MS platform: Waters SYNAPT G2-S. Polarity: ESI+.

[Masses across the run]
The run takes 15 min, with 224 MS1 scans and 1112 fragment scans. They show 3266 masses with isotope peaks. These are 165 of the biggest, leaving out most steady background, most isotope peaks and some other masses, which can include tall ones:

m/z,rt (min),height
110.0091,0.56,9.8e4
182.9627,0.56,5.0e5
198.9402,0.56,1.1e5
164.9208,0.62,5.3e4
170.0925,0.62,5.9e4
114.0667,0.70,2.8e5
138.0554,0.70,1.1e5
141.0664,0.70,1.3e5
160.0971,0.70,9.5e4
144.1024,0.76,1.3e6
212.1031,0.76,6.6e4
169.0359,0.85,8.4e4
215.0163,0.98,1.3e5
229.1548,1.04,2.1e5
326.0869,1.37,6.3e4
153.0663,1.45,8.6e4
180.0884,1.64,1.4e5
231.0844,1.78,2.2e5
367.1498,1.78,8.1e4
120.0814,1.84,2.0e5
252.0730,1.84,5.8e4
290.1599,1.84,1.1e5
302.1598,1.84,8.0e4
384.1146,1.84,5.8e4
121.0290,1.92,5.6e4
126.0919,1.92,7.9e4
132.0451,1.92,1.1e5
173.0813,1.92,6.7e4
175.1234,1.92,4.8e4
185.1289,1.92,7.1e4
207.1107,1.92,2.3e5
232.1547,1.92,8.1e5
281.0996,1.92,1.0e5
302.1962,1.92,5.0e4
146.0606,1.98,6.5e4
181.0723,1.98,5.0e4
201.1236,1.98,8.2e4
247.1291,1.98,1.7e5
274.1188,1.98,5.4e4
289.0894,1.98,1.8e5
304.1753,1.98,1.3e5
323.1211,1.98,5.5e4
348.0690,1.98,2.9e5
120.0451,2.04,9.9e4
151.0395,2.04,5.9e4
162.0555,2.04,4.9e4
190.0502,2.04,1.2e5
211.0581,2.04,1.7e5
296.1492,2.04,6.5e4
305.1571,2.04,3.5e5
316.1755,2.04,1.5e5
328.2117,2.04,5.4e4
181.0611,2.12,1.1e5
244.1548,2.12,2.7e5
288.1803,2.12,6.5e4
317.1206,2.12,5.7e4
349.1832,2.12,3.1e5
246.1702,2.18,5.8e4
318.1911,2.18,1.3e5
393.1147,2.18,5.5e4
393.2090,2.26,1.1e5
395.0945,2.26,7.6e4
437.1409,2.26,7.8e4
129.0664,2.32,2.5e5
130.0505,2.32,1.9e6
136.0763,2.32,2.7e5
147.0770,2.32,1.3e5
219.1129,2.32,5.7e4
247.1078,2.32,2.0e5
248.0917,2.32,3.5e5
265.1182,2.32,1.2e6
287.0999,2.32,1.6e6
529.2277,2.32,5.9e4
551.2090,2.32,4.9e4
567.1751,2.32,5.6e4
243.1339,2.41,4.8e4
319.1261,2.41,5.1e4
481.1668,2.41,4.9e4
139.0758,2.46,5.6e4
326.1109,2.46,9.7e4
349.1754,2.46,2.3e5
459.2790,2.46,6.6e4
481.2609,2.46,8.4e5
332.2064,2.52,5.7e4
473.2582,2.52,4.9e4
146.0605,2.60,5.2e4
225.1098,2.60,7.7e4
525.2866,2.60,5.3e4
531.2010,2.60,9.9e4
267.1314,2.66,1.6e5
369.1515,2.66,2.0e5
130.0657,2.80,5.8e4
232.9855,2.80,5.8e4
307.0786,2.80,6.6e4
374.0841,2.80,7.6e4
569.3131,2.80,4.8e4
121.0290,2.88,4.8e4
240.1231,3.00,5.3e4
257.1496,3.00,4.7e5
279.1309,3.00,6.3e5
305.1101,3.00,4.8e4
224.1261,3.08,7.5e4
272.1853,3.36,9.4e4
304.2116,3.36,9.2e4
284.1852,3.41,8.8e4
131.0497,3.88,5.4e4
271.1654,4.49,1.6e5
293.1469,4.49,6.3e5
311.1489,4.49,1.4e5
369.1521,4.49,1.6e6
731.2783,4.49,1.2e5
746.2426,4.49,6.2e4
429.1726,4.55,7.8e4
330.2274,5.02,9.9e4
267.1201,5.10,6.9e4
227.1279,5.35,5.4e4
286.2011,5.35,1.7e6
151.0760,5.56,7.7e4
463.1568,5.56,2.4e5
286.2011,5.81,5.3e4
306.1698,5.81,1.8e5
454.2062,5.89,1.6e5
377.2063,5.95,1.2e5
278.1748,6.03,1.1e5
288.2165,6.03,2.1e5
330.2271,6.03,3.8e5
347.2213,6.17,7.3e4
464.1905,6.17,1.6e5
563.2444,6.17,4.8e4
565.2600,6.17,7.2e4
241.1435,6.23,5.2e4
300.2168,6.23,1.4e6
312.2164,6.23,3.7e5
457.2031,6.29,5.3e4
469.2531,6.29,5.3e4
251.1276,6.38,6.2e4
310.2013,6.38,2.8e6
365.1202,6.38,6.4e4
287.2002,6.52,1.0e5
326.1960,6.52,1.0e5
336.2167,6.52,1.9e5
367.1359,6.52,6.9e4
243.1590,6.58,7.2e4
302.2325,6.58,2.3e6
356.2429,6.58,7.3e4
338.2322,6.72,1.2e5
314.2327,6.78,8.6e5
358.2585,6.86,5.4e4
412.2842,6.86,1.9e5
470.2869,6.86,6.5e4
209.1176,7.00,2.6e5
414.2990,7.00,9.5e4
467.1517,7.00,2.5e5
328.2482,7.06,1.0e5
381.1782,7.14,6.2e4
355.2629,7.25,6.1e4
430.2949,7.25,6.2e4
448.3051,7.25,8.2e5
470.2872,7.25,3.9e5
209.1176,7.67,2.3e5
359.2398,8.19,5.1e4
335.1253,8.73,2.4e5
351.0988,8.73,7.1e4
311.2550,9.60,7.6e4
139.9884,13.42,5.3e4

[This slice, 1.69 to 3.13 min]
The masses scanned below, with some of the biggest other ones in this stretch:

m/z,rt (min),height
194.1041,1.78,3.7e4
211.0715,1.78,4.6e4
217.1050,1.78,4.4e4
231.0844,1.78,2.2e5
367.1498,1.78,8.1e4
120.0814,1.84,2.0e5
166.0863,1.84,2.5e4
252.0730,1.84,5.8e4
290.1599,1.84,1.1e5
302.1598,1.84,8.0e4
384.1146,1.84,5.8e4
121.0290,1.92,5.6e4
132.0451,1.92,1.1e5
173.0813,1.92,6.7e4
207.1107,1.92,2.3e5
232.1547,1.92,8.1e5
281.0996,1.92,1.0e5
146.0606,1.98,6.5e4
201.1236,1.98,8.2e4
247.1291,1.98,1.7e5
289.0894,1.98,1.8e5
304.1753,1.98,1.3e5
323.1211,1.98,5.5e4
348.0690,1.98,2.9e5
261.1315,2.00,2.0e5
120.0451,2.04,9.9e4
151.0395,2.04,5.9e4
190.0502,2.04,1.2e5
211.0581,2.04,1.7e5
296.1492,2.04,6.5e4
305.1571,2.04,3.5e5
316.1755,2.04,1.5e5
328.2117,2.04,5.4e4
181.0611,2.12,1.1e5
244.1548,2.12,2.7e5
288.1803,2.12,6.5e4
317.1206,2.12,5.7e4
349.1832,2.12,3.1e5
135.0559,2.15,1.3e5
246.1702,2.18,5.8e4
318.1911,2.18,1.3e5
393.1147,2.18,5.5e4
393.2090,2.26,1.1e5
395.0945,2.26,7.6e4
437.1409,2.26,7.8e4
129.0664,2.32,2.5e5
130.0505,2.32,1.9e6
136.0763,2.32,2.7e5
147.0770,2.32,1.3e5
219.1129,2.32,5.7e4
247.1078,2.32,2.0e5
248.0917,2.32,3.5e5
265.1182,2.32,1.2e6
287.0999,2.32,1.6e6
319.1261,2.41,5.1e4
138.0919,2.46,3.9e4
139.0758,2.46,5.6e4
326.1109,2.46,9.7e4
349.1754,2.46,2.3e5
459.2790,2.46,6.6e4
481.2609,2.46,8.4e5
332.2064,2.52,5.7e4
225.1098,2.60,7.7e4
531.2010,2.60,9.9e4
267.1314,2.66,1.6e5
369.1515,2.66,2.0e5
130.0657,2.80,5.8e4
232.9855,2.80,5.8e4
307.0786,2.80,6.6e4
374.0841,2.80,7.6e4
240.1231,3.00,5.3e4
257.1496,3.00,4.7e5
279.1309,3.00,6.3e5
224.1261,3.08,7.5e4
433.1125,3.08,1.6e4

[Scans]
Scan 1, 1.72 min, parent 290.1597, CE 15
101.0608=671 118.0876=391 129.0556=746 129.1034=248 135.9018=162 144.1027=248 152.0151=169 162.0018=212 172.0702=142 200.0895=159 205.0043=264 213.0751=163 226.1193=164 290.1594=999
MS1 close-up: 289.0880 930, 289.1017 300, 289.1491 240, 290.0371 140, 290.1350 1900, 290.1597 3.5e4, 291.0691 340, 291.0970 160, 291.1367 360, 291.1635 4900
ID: Tentative composition C13H24NO6+. This scan alone may not settle the call.
Assigned peaks: 290.1594 precursor | 213.0751 C10H13O5+ | 144.1027 C7H14NO2+ | 129.0556 C6H9O3+ | 118.0876 C5H12NO2+ | 101.0608 C5H9O2+

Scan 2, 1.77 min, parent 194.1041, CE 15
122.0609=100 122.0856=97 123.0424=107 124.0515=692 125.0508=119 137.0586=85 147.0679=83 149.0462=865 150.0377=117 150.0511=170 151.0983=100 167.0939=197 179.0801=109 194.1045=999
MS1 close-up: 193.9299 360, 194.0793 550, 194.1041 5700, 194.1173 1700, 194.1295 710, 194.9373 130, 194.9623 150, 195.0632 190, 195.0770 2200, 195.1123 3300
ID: Ion C8H12N5O+, likely [M+H]+ of C8H11N5O; structure open. Class: Imidazopyrimidines.
Assigned peaks: 194.1045 precursor | 167.0939 C7H11N4O+ (HCN lost) | 151.0983 C7H11N4+ (HNCO lost) | 149.0462 C6H5N4O+ (C2H7N lost) | 147.0679 C7H7N4+ (CH5NO lost) | 124.0515 C5H6N3O+ (C3H6N2 lost)
Possible structures for C8H11N5O [M+H]+ (probability): CN(C)c1nc(O)c2c(ncn2C)n1 0.37 | 2-methoxy-N,3-dimethyl-7H-purin-6-imine, CN=c1nc(OC)n(C)c2nc[nH]c12 0.19 | 2-(dimethylamino)-9-methyl-1H-purin-6-one, CN(C)c1nc2c(ncn2C)c(=O)[nH]1 0.04 | none of these 0.40

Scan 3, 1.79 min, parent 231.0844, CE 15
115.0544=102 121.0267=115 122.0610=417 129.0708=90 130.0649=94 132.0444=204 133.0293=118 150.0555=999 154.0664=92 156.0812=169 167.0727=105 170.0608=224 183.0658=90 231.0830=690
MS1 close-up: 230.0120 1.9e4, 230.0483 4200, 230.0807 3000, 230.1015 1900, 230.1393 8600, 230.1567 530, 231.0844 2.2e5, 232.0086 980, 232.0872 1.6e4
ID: Low-mass fragments fit 156.0812 C11H10N+, 129.0708 C10H9+, 122.0610 C7H8NO+, 115.0544 C9H7+.

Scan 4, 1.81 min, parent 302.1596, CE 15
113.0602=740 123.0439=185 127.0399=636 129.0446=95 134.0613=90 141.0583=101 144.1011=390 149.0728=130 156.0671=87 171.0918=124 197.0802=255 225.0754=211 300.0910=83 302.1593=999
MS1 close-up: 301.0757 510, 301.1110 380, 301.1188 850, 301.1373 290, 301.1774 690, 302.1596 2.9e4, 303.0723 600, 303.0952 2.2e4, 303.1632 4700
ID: Tentative composition C14H24NO6+. This scan alone may not settle the call.
Assigned peaks: 302.1593 precursor | 225.0754 C11H13O5+ | 197.0802 C10H13O4+ | 156.0671 C7H10NO3+ | 144.1011 C7H14NO2+ | 134.0613 C8H8NO+ | 127.0399 C6H7O3+ | 123.0439 C7H7O2+ | 113.0602 C6H9O2+

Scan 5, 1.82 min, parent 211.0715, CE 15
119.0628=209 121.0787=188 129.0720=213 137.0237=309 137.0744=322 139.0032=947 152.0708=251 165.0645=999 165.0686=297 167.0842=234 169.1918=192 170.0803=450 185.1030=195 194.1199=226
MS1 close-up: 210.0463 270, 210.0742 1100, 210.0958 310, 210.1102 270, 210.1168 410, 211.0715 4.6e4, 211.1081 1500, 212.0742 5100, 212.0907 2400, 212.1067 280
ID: Tentative composition C9H11N2O4+. Much of the strong signal is not assigned to this ion.

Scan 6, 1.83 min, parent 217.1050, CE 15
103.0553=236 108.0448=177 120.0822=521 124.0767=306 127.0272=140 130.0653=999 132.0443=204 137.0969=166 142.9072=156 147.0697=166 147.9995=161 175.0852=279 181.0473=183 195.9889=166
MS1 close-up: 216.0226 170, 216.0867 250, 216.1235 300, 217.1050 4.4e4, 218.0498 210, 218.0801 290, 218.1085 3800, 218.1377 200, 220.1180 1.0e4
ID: Low-mass fragments fit 124.0767 C7H10NO+, 103.0553 C8H7+.

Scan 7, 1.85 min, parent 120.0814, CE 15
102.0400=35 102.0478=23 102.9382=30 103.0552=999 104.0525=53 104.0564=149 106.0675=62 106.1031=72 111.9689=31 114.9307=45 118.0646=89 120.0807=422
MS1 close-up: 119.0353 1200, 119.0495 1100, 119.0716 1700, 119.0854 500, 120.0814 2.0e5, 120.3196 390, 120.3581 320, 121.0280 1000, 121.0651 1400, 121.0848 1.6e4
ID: Tentative composition C8H10N+. This scan alone may not settle the call.
Assigned peaks: 120.0807 precursor | 103.0552 C8H7+ (NH3 lost)

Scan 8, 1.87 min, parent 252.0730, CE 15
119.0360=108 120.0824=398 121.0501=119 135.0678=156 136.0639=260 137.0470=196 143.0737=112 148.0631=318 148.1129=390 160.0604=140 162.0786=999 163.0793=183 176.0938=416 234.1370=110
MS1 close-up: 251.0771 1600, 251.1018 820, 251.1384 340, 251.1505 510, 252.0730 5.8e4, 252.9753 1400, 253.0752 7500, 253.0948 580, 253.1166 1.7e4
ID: Tentative composition C9H10N5O4+.
Assigned peaks: 162.0786 C7H8N5+ (C2H2O4 lost) | 119.0360 C5H3N4+
Possible structures for C9H9N5O4 [M+H]+ (probability): 2-(9H-purin-6-ylamino)butanedioic acid, O=C(O)CC(Nc1ncnc2[nH]cnc12)C(=O)O 0.37 | none of these 0.63

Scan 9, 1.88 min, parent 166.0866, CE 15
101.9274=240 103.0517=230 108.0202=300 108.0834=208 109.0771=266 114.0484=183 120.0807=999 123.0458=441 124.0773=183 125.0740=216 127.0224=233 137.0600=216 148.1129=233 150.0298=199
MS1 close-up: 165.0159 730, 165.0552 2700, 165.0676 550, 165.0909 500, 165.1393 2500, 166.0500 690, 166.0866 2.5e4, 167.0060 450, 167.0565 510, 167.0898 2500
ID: Ion C9H12NO2+, likely [M+H]+ of C9H11NO2; structure open. Much of the strong signal is not assigned to this ion.

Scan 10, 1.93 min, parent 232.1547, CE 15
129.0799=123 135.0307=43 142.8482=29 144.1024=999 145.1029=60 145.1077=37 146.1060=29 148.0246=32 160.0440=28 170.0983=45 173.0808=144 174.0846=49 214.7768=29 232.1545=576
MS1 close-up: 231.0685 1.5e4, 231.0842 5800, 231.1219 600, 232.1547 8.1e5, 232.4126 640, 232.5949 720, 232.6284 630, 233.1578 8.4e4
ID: Tentative composition C11H22NO4+.
Assigned peaks: 232.1545 precursor | 173.0808 C8H13O4+ (C3H9N lost) | 144.1024 C7H14NO2+ (C4H8O2 lost)

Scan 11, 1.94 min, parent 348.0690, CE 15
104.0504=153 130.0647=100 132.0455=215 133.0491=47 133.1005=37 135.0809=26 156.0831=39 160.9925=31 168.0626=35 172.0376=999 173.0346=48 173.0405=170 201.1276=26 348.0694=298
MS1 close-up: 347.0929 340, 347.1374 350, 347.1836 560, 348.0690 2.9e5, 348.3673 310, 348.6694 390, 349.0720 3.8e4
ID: Ion C14H15NNaO8+, likely [M+Na]+ of C14H15NO8; structure open. Class: Organooxygen compounds. This scan alone may not settle the call.
Assigned peaks: 348.0694 precursor | 172.0376 C8H7NNaO2+ | 132.0455 C8H6NO+ | 130.0647 C9H8N+ | 104.0504 C7H6N+

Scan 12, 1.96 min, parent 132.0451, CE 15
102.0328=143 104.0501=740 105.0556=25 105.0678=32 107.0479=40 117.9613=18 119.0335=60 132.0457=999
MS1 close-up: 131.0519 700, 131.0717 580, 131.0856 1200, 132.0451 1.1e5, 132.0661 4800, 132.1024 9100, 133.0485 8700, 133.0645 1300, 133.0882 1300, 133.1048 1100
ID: Appears at about the same time as scan 11, whose fragments include this mass, so it may be a piece formed before the scan. From this scan alone: Candidate ion formulas, none certain: C8H6NO+ 0.68. Under C8H6NO+: fragment formulas: 104.0501 C7H6N+, 102.0328 C7H4N+. Precursor loses CO to 104.0501.

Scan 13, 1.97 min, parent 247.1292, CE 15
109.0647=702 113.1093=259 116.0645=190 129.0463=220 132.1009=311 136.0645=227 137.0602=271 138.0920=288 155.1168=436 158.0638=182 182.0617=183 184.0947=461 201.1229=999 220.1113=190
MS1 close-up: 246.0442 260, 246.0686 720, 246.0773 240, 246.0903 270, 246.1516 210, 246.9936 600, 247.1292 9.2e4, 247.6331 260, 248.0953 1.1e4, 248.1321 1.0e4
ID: Tentative composition C10H19N2O5+. This scan alone may not settle the call.
Assigned peaks: 201.1229 C9H17N2O3+ (CH2O2 lost) | 155.1168 C8H15N2O+ (C2H4O4 lost) | 138.0920 C8H12NO+ | 137.0602 C8H9O2+ | 132.1009 C6H14NO2+ | 109.0647 C7H9O+

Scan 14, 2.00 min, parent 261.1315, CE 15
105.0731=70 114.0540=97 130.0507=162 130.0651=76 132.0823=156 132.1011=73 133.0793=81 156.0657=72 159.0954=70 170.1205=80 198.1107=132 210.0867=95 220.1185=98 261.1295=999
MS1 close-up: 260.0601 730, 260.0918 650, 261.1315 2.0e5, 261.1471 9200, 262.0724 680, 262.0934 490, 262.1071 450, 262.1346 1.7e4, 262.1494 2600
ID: No annotation.

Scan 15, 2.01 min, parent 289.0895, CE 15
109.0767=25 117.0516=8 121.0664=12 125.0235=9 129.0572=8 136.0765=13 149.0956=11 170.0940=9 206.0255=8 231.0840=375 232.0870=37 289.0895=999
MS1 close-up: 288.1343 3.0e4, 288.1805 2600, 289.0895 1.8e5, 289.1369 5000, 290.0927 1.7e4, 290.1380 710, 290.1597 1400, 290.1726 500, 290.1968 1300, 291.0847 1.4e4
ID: Tentative composition C10H18NaO8+. This scan alone may not settle the call.
Assigned peaks: 289.0895 precursor | 231.0840 C8H16NaO6+ (C2H2O2 lost)

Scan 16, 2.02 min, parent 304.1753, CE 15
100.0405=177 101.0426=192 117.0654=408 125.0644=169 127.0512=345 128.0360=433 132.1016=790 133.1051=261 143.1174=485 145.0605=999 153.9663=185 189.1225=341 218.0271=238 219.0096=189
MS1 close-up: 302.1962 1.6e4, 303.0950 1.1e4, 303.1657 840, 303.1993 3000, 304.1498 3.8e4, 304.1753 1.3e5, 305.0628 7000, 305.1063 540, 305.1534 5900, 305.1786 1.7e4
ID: Composition C14H26NO6+; not identified further. This scan alone may not settle the call. Much of the strong signal is not assigned to this ion.

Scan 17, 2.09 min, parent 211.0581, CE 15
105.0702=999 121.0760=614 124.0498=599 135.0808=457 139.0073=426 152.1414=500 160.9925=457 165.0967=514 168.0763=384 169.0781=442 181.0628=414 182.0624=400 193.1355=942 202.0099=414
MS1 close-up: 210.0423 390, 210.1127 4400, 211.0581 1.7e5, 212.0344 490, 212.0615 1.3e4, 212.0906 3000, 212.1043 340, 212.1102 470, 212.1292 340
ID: Not annotated.

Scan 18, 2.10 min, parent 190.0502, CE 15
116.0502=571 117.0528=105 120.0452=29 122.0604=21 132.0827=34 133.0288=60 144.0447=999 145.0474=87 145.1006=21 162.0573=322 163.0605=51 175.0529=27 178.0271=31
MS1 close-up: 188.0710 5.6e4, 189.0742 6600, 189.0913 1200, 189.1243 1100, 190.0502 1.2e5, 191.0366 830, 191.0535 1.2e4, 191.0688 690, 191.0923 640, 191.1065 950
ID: Likely Kynurenic acid, O=C(O)c1cc(=O)c2ccccc2[nH]1 (C10H7NO3, [M+H]+). Class: Quinolines and derivatives. This scan alone may not settle the call.
Assigned peaks: 144.0447 C9H6NO+ (CH2O2 lost) | 133.0288 C8H5O2+ (C2H3NO lost) | 116.0502 C8H6N+ (C2H2O3 lost)
Possible structures for C10H7NO3 [M+H]+ (probability): Kynurenic acid, O=C(O)c1cc(=O)c2ccccc2[nH]1 0.83 | none of these 0.17

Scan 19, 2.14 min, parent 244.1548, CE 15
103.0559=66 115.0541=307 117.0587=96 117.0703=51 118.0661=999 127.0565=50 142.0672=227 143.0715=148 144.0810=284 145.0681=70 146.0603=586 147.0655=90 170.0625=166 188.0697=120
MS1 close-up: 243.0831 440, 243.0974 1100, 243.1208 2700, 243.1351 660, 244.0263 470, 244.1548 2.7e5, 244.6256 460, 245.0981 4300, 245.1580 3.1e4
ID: Tentative composition C12H22NO4+. This scan alone may not settle the call.
Assigned peaks: 146.0603 C9H8NO+ | 144.0810 C10H10N+ | 143.0715 C7H11O3+ | 118.0661 C8H8N+ | 117.0703 C9H9+ | 115.0541 C9H7+

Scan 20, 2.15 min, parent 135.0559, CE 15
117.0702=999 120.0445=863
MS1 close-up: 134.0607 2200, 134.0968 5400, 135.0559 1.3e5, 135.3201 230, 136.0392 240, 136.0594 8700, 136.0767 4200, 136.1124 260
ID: Tentative composition C7H7N2O+. This scan alone may not settle the call. Much of the strong signal is not assigned to this ion.

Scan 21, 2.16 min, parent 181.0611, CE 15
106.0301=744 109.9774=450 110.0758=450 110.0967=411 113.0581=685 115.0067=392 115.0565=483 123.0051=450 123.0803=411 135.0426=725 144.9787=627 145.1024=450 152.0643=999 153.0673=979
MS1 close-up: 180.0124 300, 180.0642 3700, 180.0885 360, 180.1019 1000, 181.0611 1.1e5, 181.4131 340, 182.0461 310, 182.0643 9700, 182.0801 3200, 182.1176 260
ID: Tentative composition C8H9N2O3+. This scan alone may not settle the call. Much of the strong signal is not assigned to this ion.

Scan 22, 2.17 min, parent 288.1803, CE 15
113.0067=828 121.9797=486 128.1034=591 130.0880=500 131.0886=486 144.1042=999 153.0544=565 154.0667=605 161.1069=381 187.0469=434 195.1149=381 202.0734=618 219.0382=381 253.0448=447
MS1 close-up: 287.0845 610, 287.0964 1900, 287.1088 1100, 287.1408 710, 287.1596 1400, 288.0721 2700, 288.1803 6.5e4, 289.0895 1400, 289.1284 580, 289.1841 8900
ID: Unassigned.

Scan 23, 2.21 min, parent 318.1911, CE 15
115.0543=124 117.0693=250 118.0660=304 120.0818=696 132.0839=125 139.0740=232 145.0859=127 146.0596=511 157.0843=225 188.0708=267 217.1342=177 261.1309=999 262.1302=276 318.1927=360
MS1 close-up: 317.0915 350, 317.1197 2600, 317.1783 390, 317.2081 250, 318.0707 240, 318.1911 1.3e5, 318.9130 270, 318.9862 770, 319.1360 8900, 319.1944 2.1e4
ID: Composition C15H28NO6+; not identified further. This scan alone may not settle the call.
Assigned peaks: 318.1927 precursor | 262.1302 C11H20NO6+ (C4H8 lost) | 146.0596 C9H8NO+ | 145.0859 C7H13O3+ | 120.0818 C8H10N+ | 118.0660 C8H8N+ | 117.0693 C9H9+ | 115.0543 C9H7+

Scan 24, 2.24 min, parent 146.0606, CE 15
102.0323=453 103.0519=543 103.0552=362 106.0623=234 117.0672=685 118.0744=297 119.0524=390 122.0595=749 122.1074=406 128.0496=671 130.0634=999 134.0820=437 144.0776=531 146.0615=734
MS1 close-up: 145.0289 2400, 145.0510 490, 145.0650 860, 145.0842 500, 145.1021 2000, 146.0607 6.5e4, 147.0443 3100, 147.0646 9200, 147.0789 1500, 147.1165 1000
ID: Tentative composition C9H8NO+. This scan alone may not settle the call. Much of the strong signal is not assigned to this ion.

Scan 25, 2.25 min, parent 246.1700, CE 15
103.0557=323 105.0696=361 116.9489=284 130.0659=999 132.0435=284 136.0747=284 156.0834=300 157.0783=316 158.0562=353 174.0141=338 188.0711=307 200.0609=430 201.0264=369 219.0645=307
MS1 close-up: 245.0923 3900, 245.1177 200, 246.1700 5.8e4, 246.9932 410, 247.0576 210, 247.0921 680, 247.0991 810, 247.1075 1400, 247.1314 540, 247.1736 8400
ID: Tentative composition C12H24NO4+. This scan alone may not settle the call. Much of the strong signal is not assigned to this ion.

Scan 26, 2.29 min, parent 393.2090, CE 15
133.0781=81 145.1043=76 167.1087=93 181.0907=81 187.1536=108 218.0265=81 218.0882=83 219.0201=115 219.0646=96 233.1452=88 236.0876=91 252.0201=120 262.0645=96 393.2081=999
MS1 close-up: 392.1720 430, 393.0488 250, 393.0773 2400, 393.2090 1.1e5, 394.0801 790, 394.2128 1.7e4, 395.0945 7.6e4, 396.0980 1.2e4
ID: Tentative composition C16H34NaO9+. Another ion of the same compound would help confirm this.

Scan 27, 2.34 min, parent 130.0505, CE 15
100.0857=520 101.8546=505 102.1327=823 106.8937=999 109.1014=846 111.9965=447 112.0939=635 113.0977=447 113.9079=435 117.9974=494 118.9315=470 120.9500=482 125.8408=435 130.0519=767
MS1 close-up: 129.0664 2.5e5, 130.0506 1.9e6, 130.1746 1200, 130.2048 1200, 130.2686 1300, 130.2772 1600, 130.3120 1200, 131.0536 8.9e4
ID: Tentative composition C5H8NO3+. Possibly formed in the source. Much of the strong signal is not assigned to this ion.

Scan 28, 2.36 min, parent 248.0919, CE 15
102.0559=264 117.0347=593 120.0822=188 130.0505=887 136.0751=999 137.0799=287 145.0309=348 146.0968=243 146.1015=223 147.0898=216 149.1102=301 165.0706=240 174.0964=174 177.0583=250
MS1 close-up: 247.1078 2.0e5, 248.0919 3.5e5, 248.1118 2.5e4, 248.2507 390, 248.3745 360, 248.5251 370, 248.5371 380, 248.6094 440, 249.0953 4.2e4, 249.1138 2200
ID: Tentative composition C13H14NO4+. This scan alone may not settle the call.
Assigned peaks: 146.0968 C10H12N+ | 136.0751 C8H10NO+ | 130.0505 C5H8NO3+ | 120.0822 C8H10N+ | 117.0347 C8H5O+ | 102.0559 C4H8NO2+
Possible structures for C13H15NO5 [M+H-H2O]+ (probability): N-Phenylacetylglutamic acid, O=C(O)CCC(NC(=O)Cc1ccccc1)C(=O)O 0.29 | none of these 0.71

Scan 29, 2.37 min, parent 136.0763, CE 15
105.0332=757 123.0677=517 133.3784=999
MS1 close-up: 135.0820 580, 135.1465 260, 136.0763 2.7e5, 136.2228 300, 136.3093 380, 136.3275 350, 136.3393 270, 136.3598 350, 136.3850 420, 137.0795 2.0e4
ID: Appears at about the same time as scan 28, whose fragments include this mass, so it may be a piece broken off in the ion source. Going by this scan only: Composition C8H10NO+; not identified further. This scan alone may not settle the call.
Assigned peaks: 105.0332 C7H5O+ (CH5N lost)

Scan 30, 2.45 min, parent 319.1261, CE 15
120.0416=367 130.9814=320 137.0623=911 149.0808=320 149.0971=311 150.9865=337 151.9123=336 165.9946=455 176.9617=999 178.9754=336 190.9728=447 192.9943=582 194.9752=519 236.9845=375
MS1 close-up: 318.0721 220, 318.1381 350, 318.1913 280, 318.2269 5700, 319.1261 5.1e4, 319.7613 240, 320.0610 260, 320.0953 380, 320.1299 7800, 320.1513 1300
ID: Composition C14H20N2NaO5+; not identified further. This scan alone may not settle the call. Much of the strong signal is not assigned to this ion.

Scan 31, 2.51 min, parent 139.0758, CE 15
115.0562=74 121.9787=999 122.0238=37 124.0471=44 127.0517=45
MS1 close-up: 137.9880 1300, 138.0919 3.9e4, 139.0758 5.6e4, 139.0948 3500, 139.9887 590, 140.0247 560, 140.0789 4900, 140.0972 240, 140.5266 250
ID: Tentative composition C8H11O2+. Much of the strong signal is not assigned to this ion.

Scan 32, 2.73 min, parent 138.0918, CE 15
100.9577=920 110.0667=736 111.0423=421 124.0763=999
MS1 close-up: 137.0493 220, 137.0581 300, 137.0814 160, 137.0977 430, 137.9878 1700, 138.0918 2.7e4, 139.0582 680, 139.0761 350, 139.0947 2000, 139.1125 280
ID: Tentative composition C8H12NO+. Much of the strong signal is not assigned to this ion.

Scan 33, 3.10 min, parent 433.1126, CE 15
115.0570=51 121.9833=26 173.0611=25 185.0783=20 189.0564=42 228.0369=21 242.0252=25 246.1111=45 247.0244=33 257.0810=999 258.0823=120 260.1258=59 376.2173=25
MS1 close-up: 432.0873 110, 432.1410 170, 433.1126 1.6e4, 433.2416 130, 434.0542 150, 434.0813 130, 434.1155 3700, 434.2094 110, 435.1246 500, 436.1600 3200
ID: Tentative composition C21H21O10+.
Assigned peaks: 257.0810 C15H13O4+ | 189.0564 C11H9O3+

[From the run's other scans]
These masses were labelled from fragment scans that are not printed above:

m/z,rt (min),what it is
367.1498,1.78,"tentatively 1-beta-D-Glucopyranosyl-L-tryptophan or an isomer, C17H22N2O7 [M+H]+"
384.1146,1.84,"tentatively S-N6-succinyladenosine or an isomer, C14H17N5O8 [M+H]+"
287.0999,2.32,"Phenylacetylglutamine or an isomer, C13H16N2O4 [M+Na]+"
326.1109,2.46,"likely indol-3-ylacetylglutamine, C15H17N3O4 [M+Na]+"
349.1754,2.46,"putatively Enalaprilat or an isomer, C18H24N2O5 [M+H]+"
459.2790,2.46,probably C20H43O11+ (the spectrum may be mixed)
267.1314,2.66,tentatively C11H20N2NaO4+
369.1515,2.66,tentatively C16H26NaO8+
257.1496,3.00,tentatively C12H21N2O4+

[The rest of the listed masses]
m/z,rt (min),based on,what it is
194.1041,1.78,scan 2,probably C8H11N5O [M+H]+
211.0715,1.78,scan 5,tentatively C9H11N2O4+ (the spectrum may be mixed)
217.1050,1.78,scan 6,unknown
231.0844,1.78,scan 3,unknown
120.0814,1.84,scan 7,tentatively C8H10N+
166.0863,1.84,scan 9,probably C9H11NO2 [M+H]+ (the spectrum may be mixed)
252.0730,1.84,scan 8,tentatively C9H10N5O4+
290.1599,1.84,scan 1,tentatively C13H24NO6+
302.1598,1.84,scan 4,tentatively C14H24NO6+
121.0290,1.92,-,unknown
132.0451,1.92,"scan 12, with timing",probably an in-source fragment of the molecule that gives 348.0690 (C14H15NO8)
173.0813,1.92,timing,probably an in-source fragment of the molecule that gives 232.1547 (tentatively C11H22NO4+)
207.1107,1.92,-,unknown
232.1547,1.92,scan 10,tentatively C11H22NO4+
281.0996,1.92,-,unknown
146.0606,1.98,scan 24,tentatively C9H8NO+ (the spectrum may be mixed)
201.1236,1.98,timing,probably an in-source fragment of the molecule that gives 247.1291 (tentatively C10H19N2O5+)
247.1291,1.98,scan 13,tentatively C10H19N2O5+
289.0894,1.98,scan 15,tentatively C10H18NaO8+
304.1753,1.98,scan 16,probably C14H26NO6+ (the spectrum may be mixed)
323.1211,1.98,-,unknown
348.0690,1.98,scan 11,probably C14H15NO8 [M+Na]+
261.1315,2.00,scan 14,unknown
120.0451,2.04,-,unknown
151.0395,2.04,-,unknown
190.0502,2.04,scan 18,"likely Kynurenic acid, C10H7NO3 [M+H]+"
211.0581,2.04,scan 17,unknown
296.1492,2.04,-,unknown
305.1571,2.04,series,"likely a PEG-type polymer or detergent, in a series 44.026 Da apart in neutral mass"
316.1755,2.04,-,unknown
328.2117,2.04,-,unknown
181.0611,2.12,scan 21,tentatively C8H9N2O3+ (the spectrum may be mixed)
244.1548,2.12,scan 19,tentatively C12H22NO4+
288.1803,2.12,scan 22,unknown
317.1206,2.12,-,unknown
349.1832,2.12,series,"likely a PEG-type polymer or detergent, in a series 44.026 Da apart in neutral mass"
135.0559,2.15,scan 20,tentatively C7H7N2O+ (the spectrum may be mixed)
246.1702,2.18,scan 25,tentatively C12H24NO4+ (the spectrum may be mixed)
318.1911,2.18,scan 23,probably C15H28NO6+
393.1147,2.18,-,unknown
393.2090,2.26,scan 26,"tentatively C16H34NaO9+, in a PEG-type series, so probably a contaminant"
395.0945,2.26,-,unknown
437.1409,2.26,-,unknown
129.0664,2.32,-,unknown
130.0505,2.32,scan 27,tentatively C5H8NO3+ (the spectrum may be mixed)
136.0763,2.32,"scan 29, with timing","C8H10NO+, probably an in-source fragment of the molecule that gives 248.0917 (tentatively C13H14NO4+)"
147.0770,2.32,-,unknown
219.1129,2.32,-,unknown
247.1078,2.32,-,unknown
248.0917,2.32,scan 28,tentatively C13H14NO4+
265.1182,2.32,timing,probably [M+H]+ of the molecule that gives 287.0999 (Phenylacetylglutamine or an isomer)
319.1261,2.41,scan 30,probably C14H20N2NaO5+ (the spectrum may be mixed)
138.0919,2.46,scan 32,tentatively C8H12NO+ (the spectrum may be mixed)
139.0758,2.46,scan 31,tentatively C8H11O2+ (the spectrum may be mixed)
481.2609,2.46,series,"likely a PEG-type polymer or detergent, in a series 44.026 Da apart in neutral mass"
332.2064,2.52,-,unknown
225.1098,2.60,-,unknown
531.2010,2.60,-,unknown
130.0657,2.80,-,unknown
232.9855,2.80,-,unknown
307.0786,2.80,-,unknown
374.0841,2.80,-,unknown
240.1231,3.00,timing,probably [M+H-NH3]+ of the molecule that gives 257.1496 (tentatively C12H20N2O4)
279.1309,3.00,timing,probably [M+Na]+ of the molecule that gives 257.1496 (tentatively C12H20N2O4)
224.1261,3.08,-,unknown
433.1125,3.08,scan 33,tentatively C21H21O10+

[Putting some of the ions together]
- At 1.98 min, 2 masses probably come from one molecule, C14H15NO8: 348.0690 [M+Na]+ and 132.0451 fragment.
- At 2.32 min, 2 masses probably come from one molecule, Phenylacetylglutamine or an isomer (C13H16N2O4): 287.0999 [M+Na]+ and 265.1182 [M+H]+.
- At 3.00 min, 3 masses probably come from one molecule, C12H20N2O4: 257.1496 [M+H]+, 279.1309 [M+Na]+ and 240.1231 [M+H-NH3]+.